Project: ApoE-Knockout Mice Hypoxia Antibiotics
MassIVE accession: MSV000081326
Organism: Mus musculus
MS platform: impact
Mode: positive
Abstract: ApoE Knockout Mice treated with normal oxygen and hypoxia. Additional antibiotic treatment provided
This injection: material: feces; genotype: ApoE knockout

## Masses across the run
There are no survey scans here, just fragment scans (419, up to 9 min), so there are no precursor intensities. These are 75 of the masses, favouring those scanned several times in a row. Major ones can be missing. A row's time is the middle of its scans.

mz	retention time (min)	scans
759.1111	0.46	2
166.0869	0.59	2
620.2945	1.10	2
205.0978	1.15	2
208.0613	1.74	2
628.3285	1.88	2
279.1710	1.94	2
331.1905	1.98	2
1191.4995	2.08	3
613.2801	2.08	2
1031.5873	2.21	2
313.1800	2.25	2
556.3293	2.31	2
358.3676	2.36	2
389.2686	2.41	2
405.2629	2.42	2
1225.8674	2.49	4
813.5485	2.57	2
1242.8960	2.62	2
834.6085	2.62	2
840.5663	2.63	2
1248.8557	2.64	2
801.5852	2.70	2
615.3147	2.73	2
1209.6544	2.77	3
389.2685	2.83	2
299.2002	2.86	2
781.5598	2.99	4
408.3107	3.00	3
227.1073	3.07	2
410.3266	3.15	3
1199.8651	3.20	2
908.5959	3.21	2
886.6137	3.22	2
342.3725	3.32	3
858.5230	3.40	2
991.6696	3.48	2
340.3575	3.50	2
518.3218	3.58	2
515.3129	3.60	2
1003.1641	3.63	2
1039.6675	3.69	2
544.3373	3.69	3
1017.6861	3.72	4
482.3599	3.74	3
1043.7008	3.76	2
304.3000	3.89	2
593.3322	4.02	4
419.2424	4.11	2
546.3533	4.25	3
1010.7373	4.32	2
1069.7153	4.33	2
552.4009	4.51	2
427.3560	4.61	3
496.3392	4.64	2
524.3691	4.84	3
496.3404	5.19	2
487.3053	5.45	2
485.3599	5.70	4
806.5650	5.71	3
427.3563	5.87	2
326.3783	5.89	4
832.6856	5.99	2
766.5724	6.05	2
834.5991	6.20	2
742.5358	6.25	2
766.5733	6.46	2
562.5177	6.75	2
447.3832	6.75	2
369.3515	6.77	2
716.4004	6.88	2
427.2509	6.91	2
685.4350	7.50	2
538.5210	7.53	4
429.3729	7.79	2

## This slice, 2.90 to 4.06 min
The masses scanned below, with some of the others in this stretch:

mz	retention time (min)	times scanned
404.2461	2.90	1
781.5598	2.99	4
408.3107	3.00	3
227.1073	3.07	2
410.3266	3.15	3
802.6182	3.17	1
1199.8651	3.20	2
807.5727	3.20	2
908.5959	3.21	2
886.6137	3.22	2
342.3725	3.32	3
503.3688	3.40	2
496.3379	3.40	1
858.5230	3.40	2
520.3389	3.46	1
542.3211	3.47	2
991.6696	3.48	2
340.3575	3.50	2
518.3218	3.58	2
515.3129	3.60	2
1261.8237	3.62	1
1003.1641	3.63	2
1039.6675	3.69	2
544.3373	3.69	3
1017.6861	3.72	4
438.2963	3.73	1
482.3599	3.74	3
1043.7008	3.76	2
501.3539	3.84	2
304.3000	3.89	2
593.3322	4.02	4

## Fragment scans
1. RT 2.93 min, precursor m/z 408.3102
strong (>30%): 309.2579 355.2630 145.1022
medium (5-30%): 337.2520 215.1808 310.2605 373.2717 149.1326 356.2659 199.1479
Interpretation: Formula C24H38O4, ion [M+NH4]+. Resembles 12-Ketolithocholic acid (O=C(O)CCC(C)C1CCC2C3CCC4CC(O)CCC4(C)C3CC(=O)C12C) but not peak for peak; possibly an isomer. Compound class: Lipids and lipid-like molecules / Steroids and steroid derivatives.
Peak assignments: 145.1022: C11H13+ | 149.1326: C11H17+ | 199.1479: C15H19+ | 215.1808: C16H23+ | 309.2579: C23H33+ | 337.2520: C24H33O+ | 355.2630: C24H35O2+ (2 H2O + NH3 lost) | 373.2717: C24H37O3+ (H2O + NH3 lost)

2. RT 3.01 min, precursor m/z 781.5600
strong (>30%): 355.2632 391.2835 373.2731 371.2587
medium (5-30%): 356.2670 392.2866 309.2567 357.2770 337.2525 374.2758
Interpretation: Appears at about the same time as scan 1, and the two masses fit one molecule, C24H38O4, as [M+NH4]+ there and [2M+H]+ here. The ion is then C48H77O8+.
Peak assignments: 309.2567: C23H33+ | 337.2525: C24H33O+ | 355.2632: C24H35O2+ | 357.2770: C24H37O2+ | 371.2587: C24H35O3+ | 373.2731: C24H37O3+ | 391.2835: C24H39O4+

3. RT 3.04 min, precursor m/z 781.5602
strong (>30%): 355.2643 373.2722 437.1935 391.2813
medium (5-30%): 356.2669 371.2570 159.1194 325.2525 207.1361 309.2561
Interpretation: Comes out with scan 1, and together they fit one molecule, C24H38O4, as [M+NH4]+ there and [2M+H]+ here. So this ion is probably C48H77O8+.
Peak assignments: 309.2561: C23H33+ | 325.2525: C23H33O+ | 355.2643: C24H35O2+ | 371.2570: C24H35O3+ | 373.2722: C24H37O3+

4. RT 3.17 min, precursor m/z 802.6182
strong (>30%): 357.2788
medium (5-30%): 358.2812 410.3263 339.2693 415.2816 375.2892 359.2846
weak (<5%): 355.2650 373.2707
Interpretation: [2M+NH4]+ of C24H40O4; a weak lead is Deoxycholic acid, CC(CCC(=O)O)C1CCC2C3CCC4CC(O)CCC4(C)C3CC(O)C12C or something close to it. (p = 0.52). Likely class: Steroids and steroid derivatives. This ion alone may not settle the call.
Peak assignments: 339.2693: C24H35O+ | 357.2788: C24H37O2+ | 375.2892: C24H39O3+ | 410.3263: C24H44NO4+

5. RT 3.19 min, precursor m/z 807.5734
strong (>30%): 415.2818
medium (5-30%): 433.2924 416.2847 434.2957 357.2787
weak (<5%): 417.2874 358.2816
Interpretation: Appears at about the same time as scan 4, and the two masses fit one molecule, C24H40O4, as [2M+NH4]+ there and [2M+Na]+ here. The ion is then C48H80NaO8+.

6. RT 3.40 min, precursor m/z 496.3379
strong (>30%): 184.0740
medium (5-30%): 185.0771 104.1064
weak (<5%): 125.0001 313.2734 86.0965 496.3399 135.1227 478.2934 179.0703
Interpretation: Lipid: LPC 16:0 (C24H50NO7P, [M+H]+). Branching and the place of the chain on the backbone are not determined.
Peak assignments: 86.0965: C5H12N+ | 104.1064: C5H14NO+ | 125.0001: C2H6O4P+ | 184.0740: C5H15NO4P+ | 313.2734: C19H37O3+ | 496.3399: precursor

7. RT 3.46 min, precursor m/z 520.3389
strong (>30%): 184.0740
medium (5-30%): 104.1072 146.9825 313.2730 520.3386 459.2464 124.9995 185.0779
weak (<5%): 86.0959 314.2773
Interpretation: A weak lead: LPC 18:2, C26H50NO7P, [M+H]+. (p = 0.54).
Peak assignments: 104.1072: C5H14NO+ | 124.9995: C2H6O4P+ | 184.0740: C5H15NO4P+ | 313.2730: C19H37O3+ | 520.3386: precursor

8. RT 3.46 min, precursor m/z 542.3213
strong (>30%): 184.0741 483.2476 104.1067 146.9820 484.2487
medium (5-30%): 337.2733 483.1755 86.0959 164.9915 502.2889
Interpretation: Elutes with scan 7, and together they fit one molecule, C26H50NO7P, as [M+H]+ there and [M+Na]+ here. That would make the ion C26H50NNaO7P+.
Peak assignments: 86.0959: C5H12N+ | 104.1067: C5H14NO+ | 146.9820: C2H5NaO4P+ | 164.9915: C2H7NaO5P+ | 483.2476: C23H41NaO7P+ (C3H9N lost) | 502.2889: C23H46NNaO7P+ (C3H4 lost)

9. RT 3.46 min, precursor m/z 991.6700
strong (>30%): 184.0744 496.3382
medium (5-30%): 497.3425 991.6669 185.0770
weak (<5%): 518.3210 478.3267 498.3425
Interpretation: Elutes with scan 6, and together they fit one molecule, C24H50NO7P, as [M+H]+ there and [2M+H]+ here. The ion is then C48H101N2O14P2+.
Peak assignments: 184.0744: C5H15NO4P+ | 991.6669: precursor

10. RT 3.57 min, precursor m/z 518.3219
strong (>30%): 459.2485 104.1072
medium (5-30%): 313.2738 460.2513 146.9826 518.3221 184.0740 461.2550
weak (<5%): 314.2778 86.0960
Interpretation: Tentative: LPC 16:0 (C24H50NO7P, [M+Na]+). Compound class: lysophosphatidylcholine.
Peak assignments: 86.0960: C5H12N+ | 104.1072: C5H14NO+ | 146.9826: C2H5NaO4P+ | 313.2738: C19H37O3+ | 459.2485: C21H41NaO7P+ (C3H9N lost) | 518.3221: precursor

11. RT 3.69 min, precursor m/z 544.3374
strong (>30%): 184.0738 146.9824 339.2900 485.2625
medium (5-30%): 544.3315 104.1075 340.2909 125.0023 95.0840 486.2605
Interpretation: Ion formula C26H52NNaO7P+; adduct and structure open. (p = 0.95). Likely class: Glycerophospholipids.
Peak assignments: 104.1075: C5H14NO+ | 146.9824: C2H5NaO4P+ | 485.2625: C23H43NaO7P+ (C3H9N lost) | 486.2605: C22H42NNaO7P+ (C4H10 lost)

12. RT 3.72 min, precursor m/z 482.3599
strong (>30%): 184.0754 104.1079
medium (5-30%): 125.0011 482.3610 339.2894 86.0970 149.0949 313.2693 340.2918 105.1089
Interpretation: Tentative: LPC O-16:0 (C24H52NO6P, [M+H]+). Compound class: ether lysophosphatidylcholine.
Peak assignments: 86.0970: C5H12N+ | 104.1079: C5H14NO+ | 125.0011: C2H6O4P+ | 482.3610: precursor

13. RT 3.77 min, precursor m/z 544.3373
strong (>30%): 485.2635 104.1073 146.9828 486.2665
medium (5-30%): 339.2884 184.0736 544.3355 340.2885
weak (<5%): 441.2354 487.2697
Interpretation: Likely formula C26H52NO7P ([M+Na]+, ion C26H52NNaO7P+). (p = 0.97). Likely class: Glycerophospholipids.
Peak assignments: 104.1073: C5H14NO+ | 146.9828: C2H5NaO4P+ | 441.2354: C21H39NaO6P+ | 485.2635: C23H43NaO7P+ (C3H9N lost) | 544.3355: precursor

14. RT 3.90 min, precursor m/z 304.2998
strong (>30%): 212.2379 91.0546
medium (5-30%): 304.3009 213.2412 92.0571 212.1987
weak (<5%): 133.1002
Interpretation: [M]+ of C21H38N: Benzododecinium, CCCCCCCCCCCC[N+](C)(C)Cc1ccccc1, or an isomer much like it. (p = 0.94). Likely class: Benzene and substituted derivatives.
Peak assignments: 91.0546: C7H7+ | 212.2379: C14H30N+ (C7H8 lost) | 304.3009: precursor

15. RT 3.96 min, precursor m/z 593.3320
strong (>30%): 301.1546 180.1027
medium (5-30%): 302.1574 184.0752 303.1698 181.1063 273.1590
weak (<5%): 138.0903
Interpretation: Ion formula C33H45N4O6+; adduct and structure open. (p = 1.00). Likely class: Tetrapyrroles and derivatives.
Peak assignments: 180.1027: C10H14NO2+ | 184.0752: C12H10NO+ | 273.1590: C16H21N2O2+ | 301.1546: C17H21N2O3+ | 303.1698: C17H23N2O3+

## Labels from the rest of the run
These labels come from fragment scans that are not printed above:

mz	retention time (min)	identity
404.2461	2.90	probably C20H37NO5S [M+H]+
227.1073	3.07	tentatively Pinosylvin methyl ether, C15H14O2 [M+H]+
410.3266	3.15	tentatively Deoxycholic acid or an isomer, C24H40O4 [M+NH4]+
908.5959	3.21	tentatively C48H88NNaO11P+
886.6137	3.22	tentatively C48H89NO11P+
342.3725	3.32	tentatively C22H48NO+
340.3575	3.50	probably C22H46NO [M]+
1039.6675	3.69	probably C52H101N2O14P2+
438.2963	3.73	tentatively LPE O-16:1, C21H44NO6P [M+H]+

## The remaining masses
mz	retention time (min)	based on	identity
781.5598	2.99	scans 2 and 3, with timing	probably [2M+H]+ of the molecule that gives 408.3107 (tentatively 12-Ketolithocholic acid or an isomer)
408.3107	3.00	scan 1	tentatively 12-Ketolithocholic acid or an isomer, C24H38O4 [M+NH4]+
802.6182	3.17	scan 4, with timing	probably [2M+NH4]+ of the molecule that gives 410.3266 (tentatively Deoxycholic acid or an isomer)
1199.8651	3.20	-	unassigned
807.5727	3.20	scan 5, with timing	probably [2M+Na]+ of the molecule that gives 410.3266 (tentatively Deoxycholic acid or an isomer)
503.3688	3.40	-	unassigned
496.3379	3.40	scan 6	LPC 16:0, C24H50NO7P [M+H]+
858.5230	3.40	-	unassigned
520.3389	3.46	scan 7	tentatively LPC 18:2, C26H50NO7P [M+H]+
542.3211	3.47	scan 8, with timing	probably [M+Na]+ of the molecule that gives 520.3389 (tentatively LPC 18:2)
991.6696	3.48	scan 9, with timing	probably [2M+H]+ of the molecule that gives 496.3379 (LPC 16:0)
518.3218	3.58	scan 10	tentatively LPC 16:0 or an isomer, C24H50NO7P [M+Na]+
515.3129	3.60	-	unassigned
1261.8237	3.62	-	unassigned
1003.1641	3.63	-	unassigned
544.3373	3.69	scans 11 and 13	probably C26H52NO7P [M+Na]+
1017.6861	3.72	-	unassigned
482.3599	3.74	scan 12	tentatively LPC O-16:0 or an isomer, C24H52NO6P [M+H]+
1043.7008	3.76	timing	probably [2M+H]+ of the molecule that gives 544.3373 (C26H52NO7P)
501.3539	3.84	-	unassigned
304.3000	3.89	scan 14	Benzododecinium or an isomer, C21H38N [M]+, usually a lab contaminant
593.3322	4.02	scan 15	C33H45N4O6+

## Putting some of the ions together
- At 3.00 min, 2 masses probably come from one molecule, tentatively 12-Ketolithocholic acid or an isomer (C24H38O4): 408.3107 [M+NH4]+ and 781.5598 [2M+H]+.
- At 3.15 min, 3 masses probably come from one molecule, tentatively Deoxycholic acid or an isomer (C24H40O4): 410.3266 [M+NH4]+, 807.5727 [2M+Na]+ and 802.6182 [2M+NH4]+.
- At 3.40 min, 2 masses probably come from one molecule, LPC 16:0 (C24H50NO7P): 496.3379 [M+H]+ and 991.6696 [2M+H]+.
- At 3.46 min, 2 masses probably come from one molecule, tentatively LPC 18:2 (C26H50NO7P): 520.3389 [M+H]+ and 542.3211 [M+Na]+.
- At 3.69 min, 2 masses probably come from one molecule, C26H52NO7P: 544.3373 [M+Na]+ and 1043.7008 [2M+H]+.